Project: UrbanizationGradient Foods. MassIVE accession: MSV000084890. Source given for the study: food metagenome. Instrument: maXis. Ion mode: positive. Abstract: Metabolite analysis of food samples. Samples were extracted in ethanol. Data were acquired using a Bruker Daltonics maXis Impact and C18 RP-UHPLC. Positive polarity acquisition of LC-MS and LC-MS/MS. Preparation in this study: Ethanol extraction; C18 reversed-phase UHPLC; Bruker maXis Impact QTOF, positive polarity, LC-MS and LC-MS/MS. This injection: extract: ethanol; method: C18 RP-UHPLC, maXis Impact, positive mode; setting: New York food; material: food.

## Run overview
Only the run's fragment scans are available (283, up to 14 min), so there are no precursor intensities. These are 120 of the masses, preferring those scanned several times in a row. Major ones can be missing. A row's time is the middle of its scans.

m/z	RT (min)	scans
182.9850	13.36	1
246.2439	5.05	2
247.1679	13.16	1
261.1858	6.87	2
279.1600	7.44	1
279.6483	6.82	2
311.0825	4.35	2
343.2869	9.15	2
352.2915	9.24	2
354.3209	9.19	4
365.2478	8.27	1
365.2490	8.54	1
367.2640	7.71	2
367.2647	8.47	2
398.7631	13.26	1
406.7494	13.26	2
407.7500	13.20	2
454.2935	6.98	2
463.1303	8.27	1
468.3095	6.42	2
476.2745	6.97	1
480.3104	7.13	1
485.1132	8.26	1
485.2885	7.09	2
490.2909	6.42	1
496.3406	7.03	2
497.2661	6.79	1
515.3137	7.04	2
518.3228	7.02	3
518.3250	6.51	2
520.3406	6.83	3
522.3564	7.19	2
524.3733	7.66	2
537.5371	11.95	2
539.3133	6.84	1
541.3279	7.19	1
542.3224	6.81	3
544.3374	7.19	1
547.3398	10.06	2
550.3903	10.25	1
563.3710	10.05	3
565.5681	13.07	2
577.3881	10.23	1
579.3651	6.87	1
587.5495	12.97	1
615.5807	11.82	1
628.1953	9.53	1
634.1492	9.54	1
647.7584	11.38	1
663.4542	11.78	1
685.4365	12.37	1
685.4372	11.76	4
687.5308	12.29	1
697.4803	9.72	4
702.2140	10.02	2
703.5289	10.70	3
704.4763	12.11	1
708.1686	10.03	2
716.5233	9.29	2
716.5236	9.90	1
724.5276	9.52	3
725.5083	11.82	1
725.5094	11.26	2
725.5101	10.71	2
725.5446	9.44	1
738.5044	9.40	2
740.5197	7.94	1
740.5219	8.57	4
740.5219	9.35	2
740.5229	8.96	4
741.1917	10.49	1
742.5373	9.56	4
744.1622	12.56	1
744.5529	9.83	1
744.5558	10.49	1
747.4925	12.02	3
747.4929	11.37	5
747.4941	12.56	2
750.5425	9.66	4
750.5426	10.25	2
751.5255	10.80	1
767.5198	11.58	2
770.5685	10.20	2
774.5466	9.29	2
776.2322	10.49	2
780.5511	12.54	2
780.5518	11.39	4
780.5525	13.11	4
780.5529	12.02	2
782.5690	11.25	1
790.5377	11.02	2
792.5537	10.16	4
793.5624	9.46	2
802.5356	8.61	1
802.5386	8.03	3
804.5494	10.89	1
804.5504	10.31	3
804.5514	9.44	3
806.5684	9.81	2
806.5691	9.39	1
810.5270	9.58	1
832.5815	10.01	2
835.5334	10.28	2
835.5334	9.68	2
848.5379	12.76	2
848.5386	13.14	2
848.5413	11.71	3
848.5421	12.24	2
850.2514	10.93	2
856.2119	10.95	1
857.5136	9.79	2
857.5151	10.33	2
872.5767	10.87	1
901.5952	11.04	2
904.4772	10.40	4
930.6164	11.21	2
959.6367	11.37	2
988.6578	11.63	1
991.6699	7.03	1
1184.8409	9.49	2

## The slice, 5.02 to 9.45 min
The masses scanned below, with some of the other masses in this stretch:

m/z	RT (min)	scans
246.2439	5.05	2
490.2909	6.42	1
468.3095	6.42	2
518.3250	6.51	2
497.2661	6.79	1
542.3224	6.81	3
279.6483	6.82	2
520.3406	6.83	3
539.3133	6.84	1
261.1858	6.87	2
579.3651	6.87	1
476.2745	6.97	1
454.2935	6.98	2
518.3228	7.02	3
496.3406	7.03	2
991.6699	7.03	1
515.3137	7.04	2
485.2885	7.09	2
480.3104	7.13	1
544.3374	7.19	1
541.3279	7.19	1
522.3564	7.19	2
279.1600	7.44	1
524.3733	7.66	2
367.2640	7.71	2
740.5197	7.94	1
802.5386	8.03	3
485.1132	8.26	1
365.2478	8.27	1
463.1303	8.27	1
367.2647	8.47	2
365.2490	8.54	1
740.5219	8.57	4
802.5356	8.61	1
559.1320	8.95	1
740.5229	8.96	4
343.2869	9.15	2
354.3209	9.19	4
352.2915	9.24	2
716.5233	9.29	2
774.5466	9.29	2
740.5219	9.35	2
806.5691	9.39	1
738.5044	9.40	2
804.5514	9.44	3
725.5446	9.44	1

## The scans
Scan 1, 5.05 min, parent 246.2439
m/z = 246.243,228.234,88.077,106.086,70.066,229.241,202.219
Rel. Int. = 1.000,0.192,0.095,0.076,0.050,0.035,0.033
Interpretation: Ion formula C14H32NO2+; adduct and structure open. Confidence 1.00.
Peaks:
  246.243 C14H32NO2+ (precursor)
  228.234 C14H30NO+ loss of H2O
  202.219 C12H28NO+ loss of C2H4O

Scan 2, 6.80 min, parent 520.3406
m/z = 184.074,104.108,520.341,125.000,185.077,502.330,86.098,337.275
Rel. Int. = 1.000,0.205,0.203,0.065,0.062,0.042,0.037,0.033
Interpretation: LPC 18:2, C26H50NO7P, [M+H]+; lysophosphatidylcholine by its class-specific fragments.
Peaks:
  520.341 C26H51NO7P+ (precursor)
  502.330 C26H49NO6P+ loss of H2O
  125.000 C2H6O4P+
  104.108 C5H14NO+

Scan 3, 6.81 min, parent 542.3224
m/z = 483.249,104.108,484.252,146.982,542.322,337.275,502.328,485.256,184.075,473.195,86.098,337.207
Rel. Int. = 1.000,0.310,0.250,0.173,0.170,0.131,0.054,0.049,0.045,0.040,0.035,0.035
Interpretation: Appears at about the same time as scan 2, and together they fit one molecule, C26H50NO7P, as [M+H]+ there and [M+Na]+ here. That would make the ion C26H50NNaO7P+.
Peaks:
  483.249 C23H41NaO7P+ loss of C3H9N
  146.982 C2H5NaO4P+
  104.108 C5H14NO+

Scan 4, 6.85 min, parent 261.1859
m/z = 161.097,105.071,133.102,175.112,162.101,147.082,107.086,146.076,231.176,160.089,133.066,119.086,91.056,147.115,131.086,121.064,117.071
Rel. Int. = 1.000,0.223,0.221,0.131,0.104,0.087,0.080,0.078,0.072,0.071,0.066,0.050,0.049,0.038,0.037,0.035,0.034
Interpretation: Ion formula C17H25O2+; adduct and structure open. Confidence 0.98.
Peaks:
  231.176 C16H23O+ loss of CH2O
  161.097 C11H13O+
  147.082 C10H11O+
  133.102 C10H13+
  133.066 C9H9O+
  119.086 C9H11+
  107.086 C8H11+
  105.071 C8H9+

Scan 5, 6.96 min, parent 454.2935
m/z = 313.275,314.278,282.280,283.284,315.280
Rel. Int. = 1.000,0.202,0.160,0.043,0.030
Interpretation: Lipid: LPE 16:0 (C21H44NO7P, [M+H]+).
Peaks:
  313.275 C19H37O3+
  282.280 C18H36NO+

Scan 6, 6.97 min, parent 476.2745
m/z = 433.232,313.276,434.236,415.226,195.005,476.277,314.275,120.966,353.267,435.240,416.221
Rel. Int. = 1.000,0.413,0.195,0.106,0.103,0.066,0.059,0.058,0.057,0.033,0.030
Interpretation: Elutes with scan 5, and together they fit one molecule, C21H44NO7P, as [M+H]+ there and [M+Na]+ here. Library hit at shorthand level: LPE 16:0 | C21H44NO7P | [M+Na]+. Belongs to lysophosphatidylethanolamine.
Peaks:
  476.277 C21H44NNaO7P+ (precursor)
  353.267 C19H38NaO4+
  313.276 C19H37O3+
  195.005 C3H9NaO6P+

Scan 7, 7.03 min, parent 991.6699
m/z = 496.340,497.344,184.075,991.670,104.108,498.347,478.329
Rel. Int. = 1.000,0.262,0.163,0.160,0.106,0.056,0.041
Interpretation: Ion formula C48H101N2O14P2+; adduct and structure open. Confidence 0.98. Class: Glycerophospholipids.
Peaks:
  991.670 C48H101N2O14P2+ (precursor)
  104.108 C5H14NO+

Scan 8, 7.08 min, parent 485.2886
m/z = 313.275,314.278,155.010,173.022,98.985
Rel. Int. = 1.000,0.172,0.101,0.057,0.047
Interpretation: Lipid LPG 16:0 (C22H45O9P, [M+H]+), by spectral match. Class: lysophosphatidylglycerol.
Peaks:
  313.275 C19H37O3+
  173.022 C3H10O6P+

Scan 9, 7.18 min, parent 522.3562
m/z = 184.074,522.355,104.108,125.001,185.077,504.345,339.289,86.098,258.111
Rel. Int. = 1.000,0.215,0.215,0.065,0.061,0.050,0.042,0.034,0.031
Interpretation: Lipid: LPC 18:1 (C26H52NO7P, [M+H]+).
Peaks:
  522.355 C26H53NO7P+ (precursor)
  125.001 C2H6O4P+
  104.108 C5H14NO+

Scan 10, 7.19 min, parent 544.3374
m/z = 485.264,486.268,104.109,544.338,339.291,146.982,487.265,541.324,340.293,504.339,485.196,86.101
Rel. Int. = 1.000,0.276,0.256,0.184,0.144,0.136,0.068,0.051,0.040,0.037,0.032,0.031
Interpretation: Appears at about the same time as scan 9, and the two masses fit one molecule, C26H52NO7P, as [M+H]+ there and [M+Na]+ here. That would make the ion C26H52NNaO7P+.
Peaks:
  544.338 C26H52NNaO7P+ (precursor)
  485.264 C23H43NaO7P+ loss of C3H9N
  339.291 C21H39O3+
  104.109 C5H14NO+

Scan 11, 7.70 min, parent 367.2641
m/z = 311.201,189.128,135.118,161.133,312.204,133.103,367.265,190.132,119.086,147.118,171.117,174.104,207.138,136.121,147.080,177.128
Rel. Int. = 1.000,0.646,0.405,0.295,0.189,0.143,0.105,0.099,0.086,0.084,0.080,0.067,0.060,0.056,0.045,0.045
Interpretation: Ion formula C25H35O2+; adduct and structure open. Confidence 0.92.
Peaks:
  367.265 C25H35O2+ (precursor)
  311.201 C21H27O2+ loss of C4H8
  207.138 C13H19O2+
  189.128 C13H17O+
  177.128 C12H17O+
  161.133 C12H17+
  147.118 C11H15+
  135.118 C10H15+
  133.103 C10H13+
  119.086 C9H11+

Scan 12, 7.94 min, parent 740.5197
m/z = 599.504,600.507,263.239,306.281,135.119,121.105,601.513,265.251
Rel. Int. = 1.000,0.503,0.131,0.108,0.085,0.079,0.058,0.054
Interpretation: phosphatidylethanolamine; PE 36:4; C41H74NO8P; [M+H]+.
Peaks:
  306.281 C20H36NO+
  263.239 C18H31O+
  135.119 C10H15+

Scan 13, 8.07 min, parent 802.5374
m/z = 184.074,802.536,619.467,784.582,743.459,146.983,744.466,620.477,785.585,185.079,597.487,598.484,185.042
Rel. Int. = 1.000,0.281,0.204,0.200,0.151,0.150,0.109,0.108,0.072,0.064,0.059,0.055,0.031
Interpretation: Ion formula C44H78NNaO8P+; adduct and structure open. Confidence 0.94. Class: Glycerophospholipids.
Peaks:
  802.536 C44H78NNaO8P+ (precursor)
  744.466 C40H68NNaO8P+ loss of C4H10
  146.983 C2H5NaO4P+

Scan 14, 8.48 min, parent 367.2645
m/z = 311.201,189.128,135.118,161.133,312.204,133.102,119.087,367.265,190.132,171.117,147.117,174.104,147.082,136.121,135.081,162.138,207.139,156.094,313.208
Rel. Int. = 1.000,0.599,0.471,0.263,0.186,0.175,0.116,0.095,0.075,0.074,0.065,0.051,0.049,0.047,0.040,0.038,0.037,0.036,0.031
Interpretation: Ion formula C25H35O2+; adduct and structure open. Confidence 0.92.
Peaks:
  367.265 C25H35O2+ (precursor)
  311.201 C21H27O2+ loss of C4H8
  189.128 C13H17O+
  171.117 C13H15+
  161.133 C12H17+
  147.117 C11H15+
  147.082 C10H11O+
  135.118 C10H15+
  133.102 C10H13+
  119.087 C9H11+

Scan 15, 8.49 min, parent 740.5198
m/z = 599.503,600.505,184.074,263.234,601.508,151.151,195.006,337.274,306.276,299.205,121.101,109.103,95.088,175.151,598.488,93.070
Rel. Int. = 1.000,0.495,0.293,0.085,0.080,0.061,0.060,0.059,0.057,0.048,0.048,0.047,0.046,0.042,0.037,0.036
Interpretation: Ion formula C41H75NO8P+; adduct and structure open.

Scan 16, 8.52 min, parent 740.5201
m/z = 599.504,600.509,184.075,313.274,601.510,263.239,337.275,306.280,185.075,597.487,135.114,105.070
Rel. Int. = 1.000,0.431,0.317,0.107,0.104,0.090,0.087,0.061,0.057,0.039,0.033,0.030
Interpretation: Ion formula C41H75NO8P+; adduct and structure open.

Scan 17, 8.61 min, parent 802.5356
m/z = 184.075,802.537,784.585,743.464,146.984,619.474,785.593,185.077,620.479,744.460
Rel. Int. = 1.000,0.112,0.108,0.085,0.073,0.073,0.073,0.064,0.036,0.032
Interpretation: Ion formula C44H78NNaO8P+; adduct and structure open. Confidence 0.94. Class: Glycerophospholipids.
Peaks:
  802.537 C44H78NNaO8P+ (precursor)
  743.464 C41H69NaO8P+ loss of C3H9N
  146.984 C2H5NaO4P+

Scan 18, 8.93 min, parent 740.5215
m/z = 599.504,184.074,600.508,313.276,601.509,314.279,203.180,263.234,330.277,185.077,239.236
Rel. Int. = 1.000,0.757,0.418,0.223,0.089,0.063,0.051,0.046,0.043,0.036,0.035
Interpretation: Ion formula C41H75NO8P+; adduct and structure open. Confidence 1.00. Class: Glycerophospholipids.
Peaks:
  313.276 C19H37O3+
  203.180 C15H23+

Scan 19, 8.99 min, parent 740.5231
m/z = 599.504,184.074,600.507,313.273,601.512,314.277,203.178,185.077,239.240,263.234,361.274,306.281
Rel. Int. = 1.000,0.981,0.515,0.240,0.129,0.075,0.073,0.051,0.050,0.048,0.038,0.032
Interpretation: Ion formula C41H75NO8P+; adduct and structure open. Confidence 1.00. Class: Glycerophospholipids.

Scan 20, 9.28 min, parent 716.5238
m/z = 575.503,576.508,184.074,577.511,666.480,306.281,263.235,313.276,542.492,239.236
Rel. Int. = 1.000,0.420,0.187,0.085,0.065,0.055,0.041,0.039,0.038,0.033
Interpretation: Ion formula C39H75NO8P+; adduct and structure open.

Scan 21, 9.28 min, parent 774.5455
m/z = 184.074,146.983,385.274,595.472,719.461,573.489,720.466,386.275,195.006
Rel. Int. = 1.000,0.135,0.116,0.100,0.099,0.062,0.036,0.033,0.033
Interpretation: Ion formula probably C45H77NO7P+. Confidence 0.88. Class: Glycerophospholipids. A better scan would help confirm this.
Peaks:
  595.472 C32H68O7P+
  573.489 C37H65O4+

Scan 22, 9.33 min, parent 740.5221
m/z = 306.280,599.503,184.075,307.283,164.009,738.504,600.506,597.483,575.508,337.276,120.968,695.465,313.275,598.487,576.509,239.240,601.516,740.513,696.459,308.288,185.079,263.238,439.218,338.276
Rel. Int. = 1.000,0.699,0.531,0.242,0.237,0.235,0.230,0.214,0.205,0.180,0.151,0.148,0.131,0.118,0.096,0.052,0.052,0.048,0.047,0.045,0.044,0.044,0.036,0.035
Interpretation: Ion formula C41H75NO8P+; adduct and structure open. Confidence 0.91. Class: Glycerophospholipids. A better scan would help confirm this.
Peaks:
  695.465 C39H68O8P+ loss of C2H7N
  575.508 C37H67O4+
  337.276 C21H37O3+
  313.275 C19H37O3+
  306.280 C20H36NO+
  263.238 C18H31O+

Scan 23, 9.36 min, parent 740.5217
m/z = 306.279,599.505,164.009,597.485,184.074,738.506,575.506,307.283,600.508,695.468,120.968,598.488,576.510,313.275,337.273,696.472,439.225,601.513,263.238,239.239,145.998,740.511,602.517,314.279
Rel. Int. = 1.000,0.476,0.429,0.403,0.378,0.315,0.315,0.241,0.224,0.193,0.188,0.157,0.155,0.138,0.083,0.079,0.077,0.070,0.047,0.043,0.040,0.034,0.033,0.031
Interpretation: Ion formula C41H75NO8P+; adduct and structure open. Confidence 0.93. Class: Glycerophospholipids.
Peaks:
  695.468 C39H68O8P+ loss of C2H7N
  599.505 C39H67O4+
  575.506 C37H67O4+
  439.225 C23H36O6P+
  313.275 C19H37O3+
  306.279 C20H36NO+
  263.238 C18H31O+
  239.239 C16H31O+

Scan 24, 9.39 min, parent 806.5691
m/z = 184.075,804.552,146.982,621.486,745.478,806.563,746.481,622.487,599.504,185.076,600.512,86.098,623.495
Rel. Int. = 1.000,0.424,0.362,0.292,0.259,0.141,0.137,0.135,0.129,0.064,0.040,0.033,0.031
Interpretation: C46H81NO8P+; most likely C46H80NO8P as [M+H]+. No structure assigned. Confidence 0.94. Class: Glycerophospholipids.
Peaks:
  621.486 C34H70O7P+
  599.504 C39H67O4+

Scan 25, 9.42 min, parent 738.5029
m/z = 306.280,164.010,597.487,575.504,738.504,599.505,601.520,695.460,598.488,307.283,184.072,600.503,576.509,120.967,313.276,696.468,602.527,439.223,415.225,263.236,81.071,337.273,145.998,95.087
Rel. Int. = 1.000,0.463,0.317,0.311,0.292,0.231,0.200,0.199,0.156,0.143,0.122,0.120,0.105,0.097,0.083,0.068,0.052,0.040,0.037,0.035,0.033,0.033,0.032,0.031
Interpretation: Ion formula probably C39H74NNaO8P+. Confidence 0.80. Class: Glycerophospholipids.
Peaks:
  738.504 C39H74NNaO8P+ (precursor)
  601.520 C37H70NaO4+
  599.505 C37H68NaO4+
  597.487 C37H66NaO4+
  313.276 C19H37O3+
  164.010 C2H8NNaO4P+

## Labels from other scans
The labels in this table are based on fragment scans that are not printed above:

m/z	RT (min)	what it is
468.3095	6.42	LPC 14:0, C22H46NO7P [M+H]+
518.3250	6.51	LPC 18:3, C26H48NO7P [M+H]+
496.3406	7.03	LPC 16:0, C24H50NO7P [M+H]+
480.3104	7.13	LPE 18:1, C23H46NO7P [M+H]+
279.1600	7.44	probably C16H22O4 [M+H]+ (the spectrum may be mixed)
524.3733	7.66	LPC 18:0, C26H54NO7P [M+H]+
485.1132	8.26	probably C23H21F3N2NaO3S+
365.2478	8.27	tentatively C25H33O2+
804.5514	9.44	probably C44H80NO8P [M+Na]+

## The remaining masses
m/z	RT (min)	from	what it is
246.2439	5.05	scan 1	C14H32NO2+
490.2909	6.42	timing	probably [M+Na]+ of the molecule that gives 468.3095 (LPC 14:0)
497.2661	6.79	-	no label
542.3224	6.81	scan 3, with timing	probably [M+Na]+ of the molecule that gives 520.3406 (LPC 18:2)
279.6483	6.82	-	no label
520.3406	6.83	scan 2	LPC 18:2, C26H50NO7P [M+H]+
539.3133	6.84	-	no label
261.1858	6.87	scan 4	C17H25O2+
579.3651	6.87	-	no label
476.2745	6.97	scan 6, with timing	probably [M+Na]+ of the molecule that gives 454.2935 (LPE 16:0)
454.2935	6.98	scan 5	LPE 16:0, C21H44NO7P [M+H]+
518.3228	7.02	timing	probably [M+Na]+ of the molecule that gives 496.3406 (LPC 16:0)
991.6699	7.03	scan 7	C48H101N2O14P2+
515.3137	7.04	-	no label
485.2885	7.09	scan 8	putatively LPG 16:0, C22H45O9P [M+H]+
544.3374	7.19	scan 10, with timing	probably [M+Na]+ of the molecule that gives 522.3564 (LPC 18:1)
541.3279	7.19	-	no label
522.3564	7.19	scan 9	LPC 18:1, C26H52NO7P [M+H]+
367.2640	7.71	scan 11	C25H35O2+
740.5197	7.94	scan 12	PE 36:4, C41H74NO8P [M+H]+
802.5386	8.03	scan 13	C44H78NNaO8P+
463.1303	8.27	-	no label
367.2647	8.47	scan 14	C25H35O2+
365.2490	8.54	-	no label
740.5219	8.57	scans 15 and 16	probably C41H75NO8P+
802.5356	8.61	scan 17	C44H78NNaO8P+
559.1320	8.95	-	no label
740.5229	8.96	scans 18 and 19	C41H75NO8P+
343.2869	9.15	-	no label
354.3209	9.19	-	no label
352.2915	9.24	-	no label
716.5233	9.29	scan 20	probably C39H75NO8P+
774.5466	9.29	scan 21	tentatively C45H77NO7P+
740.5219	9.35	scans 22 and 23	probably C41H75NO8P+
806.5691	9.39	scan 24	probably C46H80NO8P [M+H]+
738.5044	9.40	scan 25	tentatively C39H74NNaO8P+
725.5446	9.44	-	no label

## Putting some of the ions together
- At 6.42 min, 2 masses probably come from one molecule, LPC 14:0 (C22H46NO7P): 468.3095 [M+H]+ and 490.2909 [M+Na]+.
- At 6.83 min, 2 masses probably come from one molecule, LPC 18:2 (C26H50NO7P): 520.3406 [M+H]+ and 542.3224 [M+Na]+.
- At 6.98 min, 2 masses probably come from one molecule, LPE 16:0 (C21H44NO7P): 454.2935 [M+H]+ and 476.2745 [M+Na]+.
- At 7.03 min, 2 masses probably come from one molecule, LPC 16:0 (C24H50NO7P): 496.3406 [M+H]+ and 518.3228 [M+Na]+.
- At 7.19 min, 2 masses probably come from one molecule, LPC 18:1 (C26H52NO7P): 522.3564 [M+H]+ and 544.3374 [M+Na]+.